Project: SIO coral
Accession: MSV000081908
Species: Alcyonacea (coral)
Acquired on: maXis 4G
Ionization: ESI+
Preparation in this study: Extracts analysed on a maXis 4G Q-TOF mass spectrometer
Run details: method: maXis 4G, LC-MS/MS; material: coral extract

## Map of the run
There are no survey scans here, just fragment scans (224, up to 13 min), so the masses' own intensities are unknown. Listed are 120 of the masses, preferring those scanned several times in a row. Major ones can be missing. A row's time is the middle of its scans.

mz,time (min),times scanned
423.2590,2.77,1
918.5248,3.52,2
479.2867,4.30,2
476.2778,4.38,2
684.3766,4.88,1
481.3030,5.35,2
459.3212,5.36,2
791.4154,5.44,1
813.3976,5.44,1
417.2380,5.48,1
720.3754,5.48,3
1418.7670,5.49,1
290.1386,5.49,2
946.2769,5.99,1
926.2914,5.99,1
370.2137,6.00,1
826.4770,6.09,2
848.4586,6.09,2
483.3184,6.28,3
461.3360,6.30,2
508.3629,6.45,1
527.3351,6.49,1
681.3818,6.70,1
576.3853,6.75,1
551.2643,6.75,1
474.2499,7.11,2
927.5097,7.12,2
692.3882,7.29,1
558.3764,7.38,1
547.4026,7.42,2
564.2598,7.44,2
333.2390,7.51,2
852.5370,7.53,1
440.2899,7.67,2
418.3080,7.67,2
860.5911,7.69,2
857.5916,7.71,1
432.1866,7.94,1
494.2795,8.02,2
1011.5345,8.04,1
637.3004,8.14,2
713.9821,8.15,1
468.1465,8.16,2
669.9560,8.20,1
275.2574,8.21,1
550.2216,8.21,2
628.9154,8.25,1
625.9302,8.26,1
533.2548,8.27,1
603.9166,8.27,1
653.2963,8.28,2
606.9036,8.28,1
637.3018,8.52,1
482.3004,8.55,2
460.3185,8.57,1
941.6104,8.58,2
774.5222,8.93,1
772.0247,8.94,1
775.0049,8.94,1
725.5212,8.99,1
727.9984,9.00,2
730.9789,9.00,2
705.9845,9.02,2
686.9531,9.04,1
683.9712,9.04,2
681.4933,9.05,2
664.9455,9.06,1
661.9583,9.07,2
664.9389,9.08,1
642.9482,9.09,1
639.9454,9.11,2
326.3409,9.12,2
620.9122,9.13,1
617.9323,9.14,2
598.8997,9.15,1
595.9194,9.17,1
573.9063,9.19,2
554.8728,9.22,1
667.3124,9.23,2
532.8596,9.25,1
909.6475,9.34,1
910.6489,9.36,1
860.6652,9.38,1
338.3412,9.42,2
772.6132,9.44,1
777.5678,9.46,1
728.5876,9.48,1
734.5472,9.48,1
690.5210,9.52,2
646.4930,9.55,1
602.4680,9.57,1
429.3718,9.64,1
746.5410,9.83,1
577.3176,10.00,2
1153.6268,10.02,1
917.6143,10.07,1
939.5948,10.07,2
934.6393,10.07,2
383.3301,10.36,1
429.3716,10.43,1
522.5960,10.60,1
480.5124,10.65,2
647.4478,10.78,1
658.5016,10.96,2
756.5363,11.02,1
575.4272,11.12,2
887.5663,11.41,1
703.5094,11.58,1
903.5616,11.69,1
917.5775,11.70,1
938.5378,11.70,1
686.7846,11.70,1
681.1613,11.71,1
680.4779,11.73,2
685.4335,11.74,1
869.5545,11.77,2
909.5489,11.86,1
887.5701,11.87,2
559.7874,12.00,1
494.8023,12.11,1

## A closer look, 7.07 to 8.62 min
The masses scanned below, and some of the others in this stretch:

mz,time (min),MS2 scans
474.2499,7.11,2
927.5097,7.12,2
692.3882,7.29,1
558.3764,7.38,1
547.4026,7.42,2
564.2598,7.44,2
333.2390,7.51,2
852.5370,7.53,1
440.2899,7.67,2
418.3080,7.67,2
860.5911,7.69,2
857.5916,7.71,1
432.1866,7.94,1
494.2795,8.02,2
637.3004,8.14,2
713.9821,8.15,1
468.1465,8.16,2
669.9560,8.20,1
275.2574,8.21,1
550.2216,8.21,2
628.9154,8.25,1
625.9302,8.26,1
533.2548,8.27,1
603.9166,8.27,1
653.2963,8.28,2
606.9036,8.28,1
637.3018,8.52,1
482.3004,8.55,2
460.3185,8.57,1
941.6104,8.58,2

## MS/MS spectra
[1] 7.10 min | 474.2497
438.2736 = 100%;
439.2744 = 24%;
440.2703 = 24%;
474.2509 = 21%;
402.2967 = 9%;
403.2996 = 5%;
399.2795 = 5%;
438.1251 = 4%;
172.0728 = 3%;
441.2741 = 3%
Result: Ion C23H43Cl2NNaO3+, likely [M+Na]+ of C23H43Cl2NO3; structure open. Confidence 0.87. Class: Fatty Acyls. This ion alone may not settle the call.
Fragment ions: m/z 438.2736 C23H42ClNNaO3+ loss of HCl; m/z 474.2509 C23H43Cl2NNaO3+ precursor

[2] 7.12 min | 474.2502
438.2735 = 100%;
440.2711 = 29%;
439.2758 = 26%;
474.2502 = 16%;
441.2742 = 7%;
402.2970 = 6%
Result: Ion C23H43Cl2NNaO3+, likely [M+Na]+ of C23H43Cl2NO3; structure open. This ion alone may not settle the call. Confidence 0.85.
Fragment ions: m/z 438.2735 C23H42ClNNaO3+ loss of HCl; m/z 474.2502 C23H43Cl2NNaO3+ precursor

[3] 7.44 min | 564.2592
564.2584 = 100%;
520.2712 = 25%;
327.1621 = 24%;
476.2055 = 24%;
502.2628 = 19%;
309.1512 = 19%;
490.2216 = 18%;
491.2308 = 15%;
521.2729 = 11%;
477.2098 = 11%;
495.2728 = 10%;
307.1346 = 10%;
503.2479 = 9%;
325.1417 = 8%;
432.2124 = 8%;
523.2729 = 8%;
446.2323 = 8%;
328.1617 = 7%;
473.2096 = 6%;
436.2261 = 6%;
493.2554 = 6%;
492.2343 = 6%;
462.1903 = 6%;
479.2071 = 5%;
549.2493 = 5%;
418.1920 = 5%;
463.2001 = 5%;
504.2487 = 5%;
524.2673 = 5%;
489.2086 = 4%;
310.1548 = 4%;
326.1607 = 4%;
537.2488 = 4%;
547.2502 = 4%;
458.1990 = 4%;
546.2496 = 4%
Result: Mass differences fit H2O to 546.2496, HCN to 537.2488. Formula candidates: C30H38ClF3N3O2+ 0.10.

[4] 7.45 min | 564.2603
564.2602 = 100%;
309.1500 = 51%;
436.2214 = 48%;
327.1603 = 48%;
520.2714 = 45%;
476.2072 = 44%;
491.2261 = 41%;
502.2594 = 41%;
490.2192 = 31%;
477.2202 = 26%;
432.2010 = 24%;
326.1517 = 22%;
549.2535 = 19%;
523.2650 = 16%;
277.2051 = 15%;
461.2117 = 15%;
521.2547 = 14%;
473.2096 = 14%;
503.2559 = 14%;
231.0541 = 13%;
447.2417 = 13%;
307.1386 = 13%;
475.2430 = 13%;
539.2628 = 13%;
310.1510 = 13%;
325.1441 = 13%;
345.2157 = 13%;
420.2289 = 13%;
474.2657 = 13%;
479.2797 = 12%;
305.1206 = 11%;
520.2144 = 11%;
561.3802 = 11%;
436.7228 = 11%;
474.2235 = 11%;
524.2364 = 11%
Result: Mass differences fit HNCO to 521.2547, CO2 to 520.2714.

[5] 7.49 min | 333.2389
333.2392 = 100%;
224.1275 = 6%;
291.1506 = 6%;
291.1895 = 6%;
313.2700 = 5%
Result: Best ion formula, uncertain: C19H34NaO3+.

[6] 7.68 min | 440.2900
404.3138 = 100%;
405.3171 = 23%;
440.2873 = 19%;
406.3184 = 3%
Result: Ion C23H44ClNNaO3+, likely [M+Na]+ of C23H44ClNO3; structure open. Confidence 0.78.
Possible structures for C23H44ClNO3 [M+Na]+ (probability): Columbamide H, CCCCCCCCC(Cl)CCCCC=CCCC(=O)N(C)C(CO)COC (26%); methyl 3-chloro-2-hydroxyiminodocosanoate, CCCCCCCCCCCCCCCCCCCC(Cl)C(=NO)C(=O)OC (4%); none of these (70%)
Fragment ions: m/z 404.3138 C23H43NNaO3+ loss of HCl; m/z 440.2873 C23H44ClNNaO3+ precursor

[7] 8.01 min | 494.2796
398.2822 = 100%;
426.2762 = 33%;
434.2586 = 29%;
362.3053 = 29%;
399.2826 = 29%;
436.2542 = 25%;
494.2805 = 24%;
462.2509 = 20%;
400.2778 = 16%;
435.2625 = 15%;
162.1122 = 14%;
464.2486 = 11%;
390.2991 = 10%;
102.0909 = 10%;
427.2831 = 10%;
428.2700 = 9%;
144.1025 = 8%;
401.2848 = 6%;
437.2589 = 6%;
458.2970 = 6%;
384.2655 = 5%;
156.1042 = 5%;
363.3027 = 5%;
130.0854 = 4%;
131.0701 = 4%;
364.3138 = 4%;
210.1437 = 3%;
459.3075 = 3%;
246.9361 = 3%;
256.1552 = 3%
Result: Tentatively Columbamide F, COCC(COC(C)=O)N(C)C(=O)CCC=CCCCCC(Cl)CCCCCCCCCl or a related isomer (C25H45Cl2NO4, [M+H]+). Confidence 0.52.
Possible structures for C25H45Cl2NO4 [M+H]+ (probability): Columbamide F, COCC(COC(C)=O)N(C)C(=O)CCC=CCCCCC(Cl)CCCCCCCCCl (40%); none of these (60%)
Fragment ions: m/z 102.0909 C5H12NO+; m/z 130.0854 C6H12NO2+; m/z 131.0701 C6H11O3+; m/z 162.1122 C7H16NO3+; m/z 362.3053 C23H40NO2+; m/z 363.3027 C21H44ClO2+; m/z 384.2655 C22H39ClNO2+; m/z 398.2822 C23H41ClNO2+ loss of C2H5ClO2; m/z 426.2762 C24H41ClNO3+; m/z 428.2700 C21H44Cl2NO3+ loss of C4H2O; m/z 434.2586 C23H42Cl2NO2+ loss of C2H4O2; m/z 462.2509 C24H42Cl2NO3+ loss of CH4O; m/z 494.2805 C25H46Cl2NO4+ precursor

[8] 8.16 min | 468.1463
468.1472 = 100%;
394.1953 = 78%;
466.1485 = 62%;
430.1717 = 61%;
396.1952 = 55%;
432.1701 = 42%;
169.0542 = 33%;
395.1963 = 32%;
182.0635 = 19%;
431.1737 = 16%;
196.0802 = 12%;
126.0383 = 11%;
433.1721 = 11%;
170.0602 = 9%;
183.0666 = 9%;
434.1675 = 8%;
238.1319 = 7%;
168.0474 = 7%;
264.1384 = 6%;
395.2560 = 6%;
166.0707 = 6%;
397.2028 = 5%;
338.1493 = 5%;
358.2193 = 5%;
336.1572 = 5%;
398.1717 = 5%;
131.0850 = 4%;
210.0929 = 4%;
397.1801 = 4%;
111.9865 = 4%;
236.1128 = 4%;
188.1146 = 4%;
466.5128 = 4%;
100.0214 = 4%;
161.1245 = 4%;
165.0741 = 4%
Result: Mass differences fit HCl to 432.1701. Low-mass fragments fit 131.0850 C10H11+.

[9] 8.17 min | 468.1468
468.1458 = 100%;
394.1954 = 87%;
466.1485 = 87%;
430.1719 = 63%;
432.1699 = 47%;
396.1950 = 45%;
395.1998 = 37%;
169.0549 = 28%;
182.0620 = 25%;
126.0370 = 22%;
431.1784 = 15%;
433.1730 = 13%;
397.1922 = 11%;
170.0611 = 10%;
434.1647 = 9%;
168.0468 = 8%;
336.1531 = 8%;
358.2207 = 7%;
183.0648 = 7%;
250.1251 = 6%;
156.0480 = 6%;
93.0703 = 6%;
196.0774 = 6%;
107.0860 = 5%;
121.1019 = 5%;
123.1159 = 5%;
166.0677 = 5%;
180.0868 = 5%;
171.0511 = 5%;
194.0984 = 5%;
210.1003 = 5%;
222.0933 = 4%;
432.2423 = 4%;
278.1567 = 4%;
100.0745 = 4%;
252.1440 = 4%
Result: Mass differences fit HCl to 432.1699. Low-mass fragments fit 123.1159 C9H15+, 107.0860 C8H11+, 93.0703 C7H9+.

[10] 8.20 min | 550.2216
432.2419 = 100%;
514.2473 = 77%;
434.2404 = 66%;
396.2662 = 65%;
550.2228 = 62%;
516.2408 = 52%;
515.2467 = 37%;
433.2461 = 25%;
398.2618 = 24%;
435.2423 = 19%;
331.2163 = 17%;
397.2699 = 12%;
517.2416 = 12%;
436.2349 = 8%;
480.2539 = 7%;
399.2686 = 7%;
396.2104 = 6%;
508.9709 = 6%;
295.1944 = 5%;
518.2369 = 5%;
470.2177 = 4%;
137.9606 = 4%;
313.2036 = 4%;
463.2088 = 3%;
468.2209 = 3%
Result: Tentatively Columbamide G, COCC(COC(C)=O)N(C)C(=O)CCC=CCCCCC(Cl)CCCCCCCC(Cl)Cl or a related isomer (C25H44Cl3NO4, [M+Na]+). A better scan would help confirm this. Confidence 0.62.
Fragment ions: m/z 295.1944 C16H33Cl2+; m/z 396.2662 C23H39ClNO2+; m/z 432.2419 C23H40Cl2NO2+; m/z 470.2177 C23H39Cl2NNaO3+ loss of C2H5ClO; m/z 514.2473 C25H43Cl2NNaO4+ loss of HCl; m/z 550.2228 C25H44Cl3NNaO4+ precursor

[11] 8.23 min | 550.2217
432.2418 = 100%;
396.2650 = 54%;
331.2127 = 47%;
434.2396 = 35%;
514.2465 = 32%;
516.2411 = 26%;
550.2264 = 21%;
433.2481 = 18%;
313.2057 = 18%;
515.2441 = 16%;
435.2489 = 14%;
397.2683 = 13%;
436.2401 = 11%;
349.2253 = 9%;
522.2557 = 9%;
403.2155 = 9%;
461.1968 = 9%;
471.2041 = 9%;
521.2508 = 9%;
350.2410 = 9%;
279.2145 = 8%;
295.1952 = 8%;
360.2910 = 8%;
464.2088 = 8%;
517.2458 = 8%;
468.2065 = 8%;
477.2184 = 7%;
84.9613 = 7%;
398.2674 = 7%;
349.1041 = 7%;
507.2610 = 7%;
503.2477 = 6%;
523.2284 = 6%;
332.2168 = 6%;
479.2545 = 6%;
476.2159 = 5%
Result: Tentatively Columbamide G, COCC(COC(C)=O)N(C)C(=O)CCC=CCCCCC(Cl)CCCCCCCC(Cl)Cl or a related isomer (C25H44Cl3NO4, [M+Na]+). Confidence 0.68. Class: Fatty Acyls.
Fragment ions: m/z 84.9613 CH3Cl2+; m/z 295.1952 C16H33Cl2+; m/z 349.2253 C20H35ClNaO+; m/z 396.2650 C23H39ClNO2+; m/z 403.2155 C22H37Cl2O2+; m/z 432.2418 C23H40Cl2NO2+; m/z 461.1968 C21H40Cl3O4+ loss of C4H4NNa; m/z 471.2041 C23H38Cl2NaO4+ loss of C2H6ClN; m/z 514.2465 C25H43Cl2NNaO4+ loss of HCl; m/z 550.2264 C25H44Cl3NNaO4+ precursor

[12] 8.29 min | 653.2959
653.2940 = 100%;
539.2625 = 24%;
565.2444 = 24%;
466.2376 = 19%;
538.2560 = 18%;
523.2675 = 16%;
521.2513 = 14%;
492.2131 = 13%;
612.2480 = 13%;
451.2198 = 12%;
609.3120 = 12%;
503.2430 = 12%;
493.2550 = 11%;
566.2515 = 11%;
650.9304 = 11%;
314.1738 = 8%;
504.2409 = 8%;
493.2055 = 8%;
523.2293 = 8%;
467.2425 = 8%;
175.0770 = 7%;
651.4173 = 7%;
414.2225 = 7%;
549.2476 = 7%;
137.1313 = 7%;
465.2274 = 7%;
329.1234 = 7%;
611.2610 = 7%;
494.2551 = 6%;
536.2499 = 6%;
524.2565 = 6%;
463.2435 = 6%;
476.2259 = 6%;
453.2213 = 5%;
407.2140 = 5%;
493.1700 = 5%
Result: Ion C37H41N4O7+, likely [M+H]+ of C37H40N4O7; structure open. A better scan would help confirm this. Confidence 0.77.
Fragment ions: m/z 137.1313 C10H17+; m/z 314.1738 C19H24NO3+; m/z 329.1234 C16H17N4O4+; m/z 451.2198 C26H31N2O5+; m/z 453.2213 C34H29O+; m/z 466.2376 C31H32NO3+; m/z 476.2259 C23H32N4O7+•; m/z 493.1700 C25H25N4O7+; m/z 493.2055 C26H29N4O6+; m/z 493.2550 C30H37O6+; m/z 504.2409 C36H30N3+; m/z 523.2293 C28H33N3O7+•; m/z 539.2625 C32H35N4O4+; m/z 549.2476 C33H33N4O4+; m/z 565.2444 C33H33N4O5+ loss of C4H8O2; m/z 566.2515 C35H36NO6+ loss of C2H5N3O; m/z 611.2610 C35H37N3O7+•; m/z 653.2940 C37H41N4O7+ precursor

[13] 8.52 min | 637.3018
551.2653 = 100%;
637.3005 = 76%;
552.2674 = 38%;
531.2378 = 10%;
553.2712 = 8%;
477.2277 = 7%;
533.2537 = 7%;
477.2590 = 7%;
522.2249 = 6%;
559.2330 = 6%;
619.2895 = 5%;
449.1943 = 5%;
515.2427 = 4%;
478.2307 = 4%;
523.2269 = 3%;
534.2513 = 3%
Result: Best ion formula, uncertain: C37H41N4O6+. A better scan would help confirm this. Confidence 0.67.
Possible structures for C37H40N4O6 [M+H]+ (probability): C=Cc1c2[nH]c(c1C)C=C1NC(=C3c4[nH]c(c(C)c4C(=O)C3C(=O)OC)C=c3[nH]c(c(C=O)c3CC)=C2)C(CCC(=O)OCC)C1C (24%); C=Cc1c2[nH]c(c1C)C=C1NC(C3=C(C(=O)OC)C(=O)c4c3[nH]c(c4C)C=c3[nH]c(c(C=O)c3CC)=C2)C(CCC(=O)OCC)C1C (5%); C=Cc1c2[nH]c(c1C)C=C1NC(=C3C(C(=O)OC)=C(O)c4c3[nH]c(c4C)C=c3[nH]c(c(C=O)c3CC)=C2)C(CCC(=O)OCC)C1C (3%); none of these (68%)
Fragment ions: m/z 478.2307 C27H32N3O5+; m/z 522.2249 C33H32NO5+; m/z 531.2378 C33H31N4O3+; m/z 533.2537 C33H33N4O3+; m/z 551.2653 C33H35N4O4+ loss of C4H6O2; m/z 559.2330 C34H31N4O4+; m/z 619.2895 C37H39N4O5+ loss of H2O; m/z 637.3005 C37H41N4O6+ precursor

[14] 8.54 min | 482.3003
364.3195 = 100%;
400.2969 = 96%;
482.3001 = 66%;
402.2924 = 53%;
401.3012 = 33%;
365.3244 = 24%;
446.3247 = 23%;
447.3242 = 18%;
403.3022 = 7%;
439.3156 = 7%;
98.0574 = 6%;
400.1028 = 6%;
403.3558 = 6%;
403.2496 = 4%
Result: Ion C25H46ClNNaO4+, likely [M+Na]+ of C25H46ClNO4; structure open. Confidence 0.76.
Possible structures for C25H46ClNO4 [M+Na]+ (probability): CCCCCCCCC(Cl)CCCCC=CCCC(=O)N(C)C(COC)COC(C)=O (in silico) (16%); CCCCCCC(Cl)CCCCCCC=CCCC(=O)N(C)C(COC)COC(C)=O (in silico) (3%); none of these (81%)
Fragment ions: m/z 98.0574 C3H9NNaO+; m/z 364.3195 C23H42NO2+; m/z 400.2969 C23H43ClNO2+ loss of C2H3NaO2; m/z 446.3247 C25H45NNaO4+ loss of HCl; m/z 482.3001 C25H46ClNNaO4+ precursor

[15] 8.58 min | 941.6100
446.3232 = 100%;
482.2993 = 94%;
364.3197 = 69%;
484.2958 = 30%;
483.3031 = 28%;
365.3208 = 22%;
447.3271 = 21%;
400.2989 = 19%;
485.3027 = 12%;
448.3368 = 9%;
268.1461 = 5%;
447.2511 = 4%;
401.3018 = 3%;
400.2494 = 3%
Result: Elutes with scan 14, and together they fit one molecule, C25H46ClNO4, as [M+Na]+ there and [2M+Na]+ here. So this ion is probably C50H92Cl2N2NaO8+.
Fragment ions: m/z 268.1461 C15H23ClNO+; m/z 364.3197 C23H42NO2+; m/z 400.2989 C29H38N+; m/z 448.3368 C25H47NNaO4+

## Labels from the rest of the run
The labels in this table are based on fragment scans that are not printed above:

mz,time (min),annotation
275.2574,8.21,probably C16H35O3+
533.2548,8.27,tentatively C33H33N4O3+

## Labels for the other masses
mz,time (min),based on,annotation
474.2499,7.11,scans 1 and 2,probably C23H43Cl2NO3 [M+Na]+
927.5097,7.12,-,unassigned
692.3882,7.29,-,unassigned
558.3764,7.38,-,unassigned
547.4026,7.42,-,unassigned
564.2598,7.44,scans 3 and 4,unassigned
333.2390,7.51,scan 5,tentatively C19H34NaO3+
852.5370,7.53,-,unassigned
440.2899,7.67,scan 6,probably C23H44ClNO3 [M+Na]+
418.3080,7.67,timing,probably [M+H]+ of the molecule that gives 440.2899 (C23H44ClNO3)
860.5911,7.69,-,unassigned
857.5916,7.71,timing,probably [2M+Na]+ of the molecule that gives 440.2899 (C23H44ClNO3)
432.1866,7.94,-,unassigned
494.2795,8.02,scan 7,"tentatively Columbamide F or an isomer, C25H45Cl2NO4 [M+H]+"
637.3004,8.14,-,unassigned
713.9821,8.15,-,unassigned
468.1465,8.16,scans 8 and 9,unassigned
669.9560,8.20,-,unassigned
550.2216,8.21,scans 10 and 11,"tentatively Columbamide G or an isomer, C25H44Cl3NO4 [M+Na]+"
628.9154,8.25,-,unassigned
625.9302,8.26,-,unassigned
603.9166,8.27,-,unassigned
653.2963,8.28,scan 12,probably C37H40N4O7 [M+H]+
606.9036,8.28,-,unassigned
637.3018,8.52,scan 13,tentatively C37H41N4O6+
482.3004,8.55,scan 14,probably C25H46ClNO4 [M+Na]+
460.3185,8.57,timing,probably [M+H]+ of the molecule that gives 482.3004 (C25H46ClNO4)
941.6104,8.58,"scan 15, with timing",probably [2M+Na]+ of the molecule that gives 482.3004 (C25H46ClNO4)

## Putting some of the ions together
- At 7.67 min, 3 masses probably come from one molecule, C23H44ClNO3: 440.2899 [M+Na]+, 418.3080 [M+H]+ and 857.5916 [2M+Na]+.
- At 8.55 min, 3 masses probably come from one molecule, C25H46ClNO4: 482.3004 [M+Na]+, 460.3185 [M+H]+ and 941.6104 [2M+Na]+.